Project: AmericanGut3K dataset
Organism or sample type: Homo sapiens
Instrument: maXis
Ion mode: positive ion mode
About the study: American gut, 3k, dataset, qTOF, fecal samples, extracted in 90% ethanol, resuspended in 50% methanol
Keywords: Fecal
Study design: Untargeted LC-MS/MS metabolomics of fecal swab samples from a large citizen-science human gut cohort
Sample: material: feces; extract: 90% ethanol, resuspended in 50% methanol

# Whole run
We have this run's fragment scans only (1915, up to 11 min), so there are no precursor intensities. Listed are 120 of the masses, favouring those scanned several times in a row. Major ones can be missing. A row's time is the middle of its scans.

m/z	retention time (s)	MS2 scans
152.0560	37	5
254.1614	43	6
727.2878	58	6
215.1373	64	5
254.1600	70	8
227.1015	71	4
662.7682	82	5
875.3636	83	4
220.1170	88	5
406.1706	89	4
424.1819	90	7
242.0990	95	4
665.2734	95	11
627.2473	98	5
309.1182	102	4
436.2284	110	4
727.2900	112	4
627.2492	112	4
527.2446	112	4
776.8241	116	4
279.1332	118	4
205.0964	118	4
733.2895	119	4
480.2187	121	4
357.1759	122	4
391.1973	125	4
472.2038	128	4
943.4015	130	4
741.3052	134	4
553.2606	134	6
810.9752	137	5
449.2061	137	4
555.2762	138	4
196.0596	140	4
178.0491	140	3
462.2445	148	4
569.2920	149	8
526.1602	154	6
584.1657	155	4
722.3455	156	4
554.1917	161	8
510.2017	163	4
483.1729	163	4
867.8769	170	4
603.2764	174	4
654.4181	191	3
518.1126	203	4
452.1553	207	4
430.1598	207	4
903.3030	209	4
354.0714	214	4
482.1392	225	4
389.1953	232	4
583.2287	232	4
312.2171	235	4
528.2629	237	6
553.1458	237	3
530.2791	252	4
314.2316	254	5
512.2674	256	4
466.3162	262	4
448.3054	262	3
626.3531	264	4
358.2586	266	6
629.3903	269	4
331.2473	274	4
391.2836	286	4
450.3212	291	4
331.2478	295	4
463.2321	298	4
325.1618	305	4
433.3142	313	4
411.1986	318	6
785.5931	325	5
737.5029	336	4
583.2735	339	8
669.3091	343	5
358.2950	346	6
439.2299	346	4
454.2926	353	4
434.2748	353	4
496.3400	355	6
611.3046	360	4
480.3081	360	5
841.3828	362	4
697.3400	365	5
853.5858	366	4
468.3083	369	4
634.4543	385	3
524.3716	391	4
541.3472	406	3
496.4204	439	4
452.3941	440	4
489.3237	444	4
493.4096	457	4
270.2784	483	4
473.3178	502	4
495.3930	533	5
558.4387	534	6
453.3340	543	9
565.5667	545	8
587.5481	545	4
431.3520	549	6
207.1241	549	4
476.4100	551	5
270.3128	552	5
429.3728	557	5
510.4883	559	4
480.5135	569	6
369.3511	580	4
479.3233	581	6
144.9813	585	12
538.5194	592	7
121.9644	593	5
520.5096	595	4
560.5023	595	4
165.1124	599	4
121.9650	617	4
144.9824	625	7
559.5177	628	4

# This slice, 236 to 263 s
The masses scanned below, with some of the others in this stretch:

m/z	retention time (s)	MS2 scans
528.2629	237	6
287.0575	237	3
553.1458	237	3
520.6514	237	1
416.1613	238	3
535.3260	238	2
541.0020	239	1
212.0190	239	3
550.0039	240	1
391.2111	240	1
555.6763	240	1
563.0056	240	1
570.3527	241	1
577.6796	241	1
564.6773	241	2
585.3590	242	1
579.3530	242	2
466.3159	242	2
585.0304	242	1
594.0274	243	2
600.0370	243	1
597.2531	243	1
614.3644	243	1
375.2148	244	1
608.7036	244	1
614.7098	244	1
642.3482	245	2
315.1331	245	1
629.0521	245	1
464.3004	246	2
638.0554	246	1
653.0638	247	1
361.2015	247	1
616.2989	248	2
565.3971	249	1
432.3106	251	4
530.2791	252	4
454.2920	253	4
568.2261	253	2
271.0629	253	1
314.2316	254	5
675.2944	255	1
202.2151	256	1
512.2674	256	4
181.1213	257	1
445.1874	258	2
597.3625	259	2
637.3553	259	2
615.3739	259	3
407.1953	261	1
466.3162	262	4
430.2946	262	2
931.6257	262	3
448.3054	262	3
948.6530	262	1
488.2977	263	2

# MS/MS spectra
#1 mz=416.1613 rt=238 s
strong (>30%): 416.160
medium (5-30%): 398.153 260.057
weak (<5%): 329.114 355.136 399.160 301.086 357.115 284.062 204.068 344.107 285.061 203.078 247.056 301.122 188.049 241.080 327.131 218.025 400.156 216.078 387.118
Tentative composition C21H23FN3O5+. (p = 0.74).
Peak formulas, by exact mass:
241.080 = C10H13N2O5+ (loss of C11H10FN)
247.056 = C11H9N3O4+•
260.057 = C13H9FN2O3+•
284.062 = C14H10N3O4+ (loss of C7H13FO)
285.061 = C15H11NO5+•
301.086 = C17H14FO4+ (loss of C4H9N3O)
301.122 = C18H18FO3+ (loss of C3H5N3O2)
416.160 = C21H23FN3O5+ precursor

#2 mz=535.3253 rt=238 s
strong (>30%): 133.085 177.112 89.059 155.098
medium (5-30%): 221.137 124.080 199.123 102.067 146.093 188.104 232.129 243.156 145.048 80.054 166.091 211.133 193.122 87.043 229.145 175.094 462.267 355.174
By mass alone: 89.059 C4H9O2+, 87.043 C4H7O2+. Commonly read as 89.059 (polyethylene glycol unit), though other structures fit.

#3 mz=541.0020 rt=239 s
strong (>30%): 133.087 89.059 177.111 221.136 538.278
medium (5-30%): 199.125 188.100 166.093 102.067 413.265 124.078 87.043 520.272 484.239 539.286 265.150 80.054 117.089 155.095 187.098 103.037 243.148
By mass alone: 89.059 C4H9O2+, 87.043 C4H7O2+. Commonly read as 89.059 (polyethylene glycol unit), though other structures fit.

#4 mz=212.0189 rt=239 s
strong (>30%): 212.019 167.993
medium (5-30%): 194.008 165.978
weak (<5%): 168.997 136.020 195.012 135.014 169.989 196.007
[M+H]+ of C9H9NOS2, probably 2-(1,3-benzothiazol-2-ylsulfanyl)ethanol, OCCSc1nc2ccccc2s1. (p = 0.79). Class: Benzothiazoles.
Peak formulas, by exact mass:
136.020 = C7H6NS+ from *c1nc2ccccc2s1
165.978 = C7H4NS2+ (loss of C2H6O)
167.993 = C7H6NS2+ (loss of C2H4O)
194.008 = C9H8NS2+ (loss of H2O)
212.019 = C9H10NOS2+ precursor
Chance of each structure for C9H9NOS2 [M+H]+:
2-(1,3-benzothiazol-2-ylsulfanyl)ethanol, OCCSc1nc2ccccc2s1 (79%)
not listed (21%)

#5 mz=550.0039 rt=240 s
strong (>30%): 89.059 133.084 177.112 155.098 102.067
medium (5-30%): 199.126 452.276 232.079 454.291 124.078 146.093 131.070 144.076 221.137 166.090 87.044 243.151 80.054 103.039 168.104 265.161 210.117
By mass alone: 103.039 C4H7O3+, 89.059 C4H9O2+, 87.044 C4H7O2+. Commonly read as 89.059 (polyethylene glycol unit), though other structures fit.

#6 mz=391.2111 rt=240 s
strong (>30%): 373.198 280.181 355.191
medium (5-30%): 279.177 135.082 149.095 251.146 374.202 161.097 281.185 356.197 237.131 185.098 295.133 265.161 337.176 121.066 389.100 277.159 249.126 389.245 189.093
Likely formula C22H30O6 ([M+H]+, ion C22H31O6+). (p = 0.88). Class: Steroids and steroid derivatives.
Peak formulas, by exact mass:
149.095 = C10H13O+
237.131 = C10H21O6+ (loss of C12H10)
251.146 = C11H23O6+ (loss of C11H8)
265.161 = C12H25O6+ (loss of C10H6)
280.181 = C20H24O+•
295.133 = C19H19O3+
337.176 = C22H25O3+ (loss of 3 H2O)
373.198 = C22H29O5+ (loss of H2O)
Chance of each structure for C22H30O6 [M+H]+:
CC1CC2C(C(O)CC3(C)C2CCC3(O)C(=O)C(O)O)C2(C)C=CC(=O)C=C12 (19%)
CC1(O)CC2C(C(O)CC3(C)C2CCC3(O)C(=O)CO)C2(C)C=CC(=O)C=C12 (9%)
CC1CC2C(C(O)CC3(C)C2CC(O)C3(O)C(=O)CO)C2(C)C=CC(=O)C=C12 (6%)
not listed (66%)

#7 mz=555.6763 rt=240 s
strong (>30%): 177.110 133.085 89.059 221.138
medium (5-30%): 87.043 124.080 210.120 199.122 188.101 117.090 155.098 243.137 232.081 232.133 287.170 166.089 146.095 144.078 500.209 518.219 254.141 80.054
By mass alone: 146.095 C10H12N+, 89.059 C4H9O2+, 87.043 C4H7O2+. Commonly read as 89.059 (polyethylene glycol unit), though other structures fit.

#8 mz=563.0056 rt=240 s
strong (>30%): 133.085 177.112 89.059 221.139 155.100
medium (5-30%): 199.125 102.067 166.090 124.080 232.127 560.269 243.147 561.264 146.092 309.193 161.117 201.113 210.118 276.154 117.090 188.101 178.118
By mass alone: 89.059 C4H9O2+. Commonly read as 89.059 (polyethylene glycol unit), though other structures fit.

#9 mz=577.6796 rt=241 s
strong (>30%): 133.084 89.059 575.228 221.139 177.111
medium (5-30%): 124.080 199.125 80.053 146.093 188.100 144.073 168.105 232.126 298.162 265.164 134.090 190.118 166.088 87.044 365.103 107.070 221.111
By mass alone: 107.070 C4H11O3+, 89.059 C4H9O2+, 87.044 C4H7O2+. Commonly read as 89.059 (polyethylene glycol unit), though other structures fit.

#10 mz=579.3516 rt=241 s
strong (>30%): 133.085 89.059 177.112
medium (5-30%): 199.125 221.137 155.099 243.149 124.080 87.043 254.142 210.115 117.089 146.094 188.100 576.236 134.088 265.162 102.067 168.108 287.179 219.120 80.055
Tentative composition C32H51O9+. This scan alone may not settle the call. (p = 0.84).
Peak formulas, by exact mass:
87.043 = C4H7O2+
117.089 = C6H13O2+
219.120 = C10H19O5+
265.162 = C12H25O6+
287.179 = C22H23+

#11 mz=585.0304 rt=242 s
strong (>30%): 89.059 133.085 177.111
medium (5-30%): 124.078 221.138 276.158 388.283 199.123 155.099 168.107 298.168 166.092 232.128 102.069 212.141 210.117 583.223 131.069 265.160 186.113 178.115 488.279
By mass alone: 89.059 C4H9O2+. Commonly read as 89.059 (polyethylene glycol unit), though other structures fit.

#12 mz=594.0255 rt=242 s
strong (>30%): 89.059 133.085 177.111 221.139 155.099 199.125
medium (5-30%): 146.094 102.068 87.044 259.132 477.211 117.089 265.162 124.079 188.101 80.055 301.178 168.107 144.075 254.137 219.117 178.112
By mass alone: 89.059 C4H9O2+, 87.044 C4H7O2+. Commonly read as 89.059 (polyethylene glycol unit), though other structures fit.

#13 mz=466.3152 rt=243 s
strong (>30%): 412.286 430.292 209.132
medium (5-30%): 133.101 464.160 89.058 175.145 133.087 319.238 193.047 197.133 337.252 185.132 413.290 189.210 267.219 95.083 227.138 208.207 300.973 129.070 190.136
Ion formula C26H44NO6+; adduct and structure open.

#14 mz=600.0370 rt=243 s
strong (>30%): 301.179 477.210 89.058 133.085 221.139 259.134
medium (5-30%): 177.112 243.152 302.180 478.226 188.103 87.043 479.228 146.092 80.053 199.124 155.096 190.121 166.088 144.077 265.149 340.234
By mass alone: 89.058 C4H9O2+, 87.043 C4H7O2+. Commonly read as 89.058 (polyethylene glycol unit), though other structures fit.

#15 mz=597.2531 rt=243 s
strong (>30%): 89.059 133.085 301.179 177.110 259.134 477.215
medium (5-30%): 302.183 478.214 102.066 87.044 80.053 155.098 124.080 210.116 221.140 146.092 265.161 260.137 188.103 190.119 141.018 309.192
By mass alone: 89.059 C4H9O2+, 87.044 C4H7O2+. Commonly read as 89.059 (polyethylene glycol unit), though other structures fit.

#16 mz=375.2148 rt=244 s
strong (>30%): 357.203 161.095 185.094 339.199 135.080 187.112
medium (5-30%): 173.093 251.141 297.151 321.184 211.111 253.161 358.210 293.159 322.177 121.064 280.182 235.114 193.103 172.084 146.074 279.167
Likely methylprednisolone, CC1CC2C(C(O)CC3(C)C2CCC3(O)C(=O)CO)C2(C)C=CC(=O)C=C12 or a close isomer (C22H30O5, [M+H]+). (p = 0.88). Class: Steroids and steroid derivatives.
Peak formulas, by exact mass:
121.064 = C8H9O+
135.080 = C9H11O+
161.095 = C11H13O+
185.094 = C13H13O+ (loss of C9H18O4)
187.112 = C13H15O+ (loss of C9H16O4)
211.111 = C15H15O+ (loss of C7H16O4)
280.182 = C20H24O+•
321.184 = C22H25O2+ (loss of 3 H2O)
322.177 = C18H26O5+•
357.203 = C22H29O4+ (loss of H2O)
358.210 = C22H30O4+•
Chance of each structure for C22H30O5 [M+H]+:
methylprednisolone, CC1CC2C(C(O)CC3(C)C2CCC3(O)C(=O)CO)C2(C)C=CC(=O)C=C12 (41%)
CC1=CC(=O)C=C2CCC3C(C(O)CC4(C)C3CCC4(O)C(=O)CO)C12C (22%)
COC(=O)C1(O)CCC2C3CC(C)C4=CC(=O)C=CC4(C)C3C(O)CC21C (3%)
not listed (34%)

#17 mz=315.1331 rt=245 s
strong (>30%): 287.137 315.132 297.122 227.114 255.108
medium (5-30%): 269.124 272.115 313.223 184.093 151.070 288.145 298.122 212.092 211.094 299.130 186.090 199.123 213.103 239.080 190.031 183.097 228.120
Likely formula C17H18N2O4 ([M+H]+, ion C17H19N2O4+). (p = 0.94).
Peak formulas, by exact mass:
151.070 = C4H11N2O4+ (loss of C13H8)
186.090 = C12H12NO+ (loss of C5H7NO3)
199.123 = C13H15N2+ (loss of C4H4O4)
211.094 = C11H15O4+ (loss of C6H4N2)
212.092 = C10H14NO4+ (loss of C7H5N)
239.080 = C14H11N2O2+ (loss of C3H8O2)
272.115 = C15H16N2O3+•
287.137 = C16H19N2O3+ (loss of CO)
297.122 = C17H17N2O3+ (loss of H2O)
315.132 = C17H19N2O4+ precursor

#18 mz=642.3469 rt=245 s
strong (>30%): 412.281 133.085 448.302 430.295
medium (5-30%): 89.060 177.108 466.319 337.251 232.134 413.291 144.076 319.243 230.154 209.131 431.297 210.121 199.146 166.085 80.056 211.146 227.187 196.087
Likely formula C32H51NO12 ([M+H]+, ion C32H52NO12+). (p = 0.74). Class: Steroids and steroid derivatives.
Peak formulas, by exact mass:
89.060 = C4H9O2+
133.085 = C6H13O3+
166.085 = C9H12NO2+
199.146 = C15H19+
209.131 = C16H17+
211.146 = C16H19+
337.251 = C24H33O+
412.281 = C26H38NO3+
413.291 = C26H39NO3+•
430.295 = C26H40NO4+
448.302 = C26H42NO5+ (loss of C6H10O7)
Chance of each structure for C32H51NO12 [M+H]+:
CC(CCC(=O)NCC(=O)O)C1CCC2C3C(O)CC4CC(OC5OC(C(=O)O)C(O)C(O)C5O)CCC4(C)C3CC(O)C12C (39%)
CC(CCC(=O)NCC(=O)O)C1CCC2C3CCC4CC(OC5OC(C(=O)O)C(O)C(O)C5O)CC(O)C4(C)C3CC(O)C12C (10%)
not listed (51%)

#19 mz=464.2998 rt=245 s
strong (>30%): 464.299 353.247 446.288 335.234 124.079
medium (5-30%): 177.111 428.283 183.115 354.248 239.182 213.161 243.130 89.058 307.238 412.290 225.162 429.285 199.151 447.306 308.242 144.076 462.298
Tentative composition C26H42NO6+.

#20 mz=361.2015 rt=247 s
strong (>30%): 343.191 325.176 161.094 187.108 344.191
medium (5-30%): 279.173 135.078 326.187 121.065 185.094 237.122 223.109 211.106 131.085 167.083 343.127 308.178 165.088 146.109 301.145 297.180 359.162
Ion formula C21H29O5+; adduct and structure open.

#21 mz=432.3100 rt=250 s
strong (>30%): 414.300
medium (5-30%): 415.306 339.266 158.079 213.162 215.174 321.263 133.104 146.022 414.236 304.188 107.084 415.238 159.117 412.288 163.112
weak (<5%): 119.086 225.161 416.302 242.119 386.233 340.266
Ion formula C26H42NO4+; adduct and structure open. (p = 1.00). Class: Steroids and steroid derivatives.
Peak formulas, by exact mass:
107.084 = C8H11+
119.086 = C9H11+
158.079 = C7H12NO3+
159.117 = C12H15+
163.112 = C11H15O+
213.162 = C16H21+
225.161 = C17H21+
304.188 = C18H26NO3+ (loss of C8H16O)
339.266 = C24H35O+ (loss of C2H7NO3)
414.300 = C26H40NO3+ (loss of H2O)

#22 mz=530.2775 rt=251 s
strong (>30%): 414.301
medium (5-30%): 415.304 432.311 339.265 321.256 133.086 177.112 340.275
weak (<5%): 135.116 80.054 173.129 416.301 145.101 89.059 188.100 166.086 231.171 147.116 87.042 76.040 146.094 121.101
Likely glycodeoxycholic acid 3-sulfate, CC(CCC(=O)NCC(=O)O)C1CCC2C3CCC4CC(OS(=O)(=O)O)CCC4(C)C3CC(O)C12C or a close isomer (C26H43NO8S, [M+H]+). (p = 0.78). Class: Steroids and steroid derivatives.
Peak formulas, by exact mass:
133.086 = C6H13O3+
177.112 = C8H17O4+
339.265 = C24H35O+
414.301 = C23H44NO3S+ (loss of C3O5)
432.311 = C26H42NO4+ (loss of H2O4S)
Chance of each structure for C26H43NO8S [M+H]+:
glycodeoxycholic acid 3-sulfate, CC(CCC(=O)NCC(=O)O)C1CCC2C3CCC4CC(OS(=O)(=O)O)CCC4(C)C3CC(O)C12C (36%)
CC(CCC(=O)NCC(=O)O)C1CCC2C3C(O)CC4CC(OS(=O)(=O)O)CCC4(C)C3CCC12C (8%)
glycochenodeoxycholic acid 7-sulfate, CC(CCC(=O)NCC(=O)O)C1CCC2C3C(OS(=O)(=O)O)CC4CC(O)CCC4(C)C3CCC12C (5%)
not listed (51%)

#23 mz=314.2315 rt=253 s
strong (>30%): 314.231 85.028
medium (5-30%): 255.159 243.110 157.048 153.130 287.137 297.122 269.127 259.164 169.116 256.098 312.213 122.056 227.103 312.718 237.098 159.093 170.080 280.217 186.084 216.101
Tentative composition C17H32NO4+.

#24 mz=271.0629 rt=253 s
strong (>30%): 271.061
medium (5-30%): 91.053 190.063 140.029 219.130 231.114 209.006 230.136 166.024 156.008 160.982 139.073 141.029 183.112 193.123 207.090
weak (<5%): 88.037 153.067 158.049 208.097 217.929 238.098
Likely formula C15H11ClN2O ([M+H]+, ion C15H12ClN2O+).

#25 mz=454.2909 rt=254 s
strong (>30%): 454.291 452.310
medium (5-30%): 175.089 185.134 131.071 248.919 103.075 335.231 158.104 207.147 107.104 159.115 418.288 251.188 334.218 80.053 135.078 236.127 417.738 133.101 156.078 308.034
Tentative composition C26H41NNaO4+. This ion alone may not settle the call.

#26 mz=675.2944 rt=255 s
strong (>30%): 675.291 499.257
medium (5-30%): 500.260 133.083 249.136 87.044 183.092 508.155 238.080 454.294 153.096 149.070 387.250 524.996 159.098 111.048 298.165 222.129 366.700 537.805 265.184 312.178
Precursor loses C6H8O6 to 499.257. By mass alone: 87.044 C4H7O2+.

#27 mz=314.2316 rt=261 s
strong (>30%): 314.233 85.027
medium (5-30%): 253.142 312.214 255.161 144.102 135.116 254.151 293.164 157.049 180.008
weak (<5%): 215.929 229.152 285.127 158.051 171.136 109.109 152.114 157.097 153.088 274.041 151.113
Ion formula C17H32NO4+; adduct and structure open. (p = 0.91). Class: Fatty Acyls.
Peak formulas, by exact mass:
85.027 = C4H5O2+
135.116 = C10H15+ (loss of C7H17NO4)
144.102 = C7H14NO2+ (loss of C10H18O2)
157.049 = C7H9O4+ (loss of C10H23N)
171.136 = C10H19O2+ (loss of C7H13NO2)
314.233 = C17H32NO4+ precursor

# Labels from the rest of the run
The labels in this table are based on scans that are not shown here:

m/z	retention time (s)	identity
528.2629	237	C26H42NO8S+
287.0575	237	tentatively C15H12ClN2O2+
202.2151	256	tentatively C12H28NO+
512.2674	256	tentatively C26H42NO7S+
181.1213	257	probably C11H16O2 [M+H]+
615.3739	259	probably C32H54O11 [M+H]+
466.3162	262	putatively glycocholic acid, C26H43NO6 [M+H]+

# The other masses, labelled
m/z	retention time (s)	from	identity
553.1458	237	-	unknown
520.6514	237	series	likely a PEG-type polymer or detergent, one of a series 44.026 Da apart in neutral mass
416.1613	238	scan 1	tentatively C21H23FN3O5+
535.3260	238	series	likely a PEG-type polymer or detergent, one of a series 44.026 Da apart in neutral mass
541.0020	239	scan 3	unknown
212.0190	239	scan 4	likely 2-(1,3-benzothiazol-2-ylsulfanyl)ethanol, C9H9NOS2 [M+H]+, usually a lab contaminant
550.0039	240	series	likely a PEG-type polymer or detergent, one of a series 44.026 Da apart in neutral mass
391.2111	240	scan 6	probably C22H30O6 [M+H]+
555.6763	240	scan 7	unknown
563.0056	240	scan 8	unknown
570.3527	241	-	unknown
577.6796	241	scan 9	unknown
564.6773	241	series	likely a PEG-type polymer or detergent, one of a series 44.026 Da apart in neutral mass
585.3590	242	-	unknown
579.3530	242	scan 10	tentatively C32H51O9+, in a PEG-type series, so probably a contaminant
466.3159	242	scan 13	probably C26H44NO6+
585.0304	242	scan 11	unknown
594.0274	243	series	likely a PEG-type polymer or detergent, one of a series 44.026 Da apart in neutral mass
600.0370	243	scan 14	unknown
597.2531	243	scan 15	unknown
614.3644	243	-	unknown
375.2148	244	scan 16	likely methylprednisolone or an isomer, C22H30O5 [M+H]+
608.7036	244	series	likely a PEG-type polymer or detergent, one of a series 44.026 Da apart in neutral mass
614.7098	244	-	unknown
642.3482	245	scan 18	probably C32H51NO12 [M+H]+
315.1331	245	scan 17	probably C17H18N2O4 [M+H]+
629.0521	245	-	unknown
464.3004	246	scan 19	tentatively C26H42NO6+
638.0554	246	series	likely a PEG-type polymer or detergent, one of a series 44.026 Da apart in neutral mass
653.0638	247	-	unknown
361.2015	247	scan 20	probably C21H29O5+
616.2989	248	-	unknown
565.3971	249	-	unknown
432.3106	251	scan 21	C26H42NO4+
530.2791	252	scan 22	likely glycodeoxycholic acid 3-sulfate or an isomer, C26H43NO8S [M+H]+
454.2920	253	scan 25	tentatively C26H41NNaO4+
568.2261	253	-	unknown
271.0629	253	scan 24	probably C15H11ClN2O [M+H]+
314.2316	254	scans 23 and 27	tentatively C17H32NO4+
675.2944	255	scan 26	unknown
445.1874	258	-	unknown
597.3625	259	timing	probably [M+H-H2O]+ of the molecule that gives 615.3739 (C32H54O11)
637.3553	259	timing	probably [M+Na]+ of the molecule that gives 615.3739 (C32H54O11)
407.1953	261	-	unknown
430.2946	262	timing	probably [M+H-2H2O]+ of the molecule that gives 466.3162 (putatively glycocholic acid)
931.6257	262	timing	probably [2M+H]+ of the molecule that gives 466.3162 (putatively glycocholic acid)
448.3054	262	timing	probably [M+H-H2O]+ of the molecule that gives 466.3162 (putatively glycocholic acid)
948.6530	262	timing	probably [2M+NH4]+ of the molecule that gives 466.3162 (putatively glycocholic acid)
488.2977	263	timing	probably [M+Na]+ of the molecule that gives 466.3162 (putatively glycocholic acid)

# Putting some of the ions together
- At 259 s, 3 masses probably come from one molecule, C32H54O11: 615.3739 [M+H]+, 637.3553 [M+Na]+ and 597.3625 [M+H-H2O]+.
- At 262 s, 6 masses probably come from one molecule, putatively glycocholic acid (C26H43NO6): 466.3162 [M+H]+, 488.2977 [M+Na]+, 448.3054 [M+H-H2O]+, 430.2946 [M+H-2H2O]+, 931.6257 [2M+H]+ and 948.6530 [2M+NH4]+.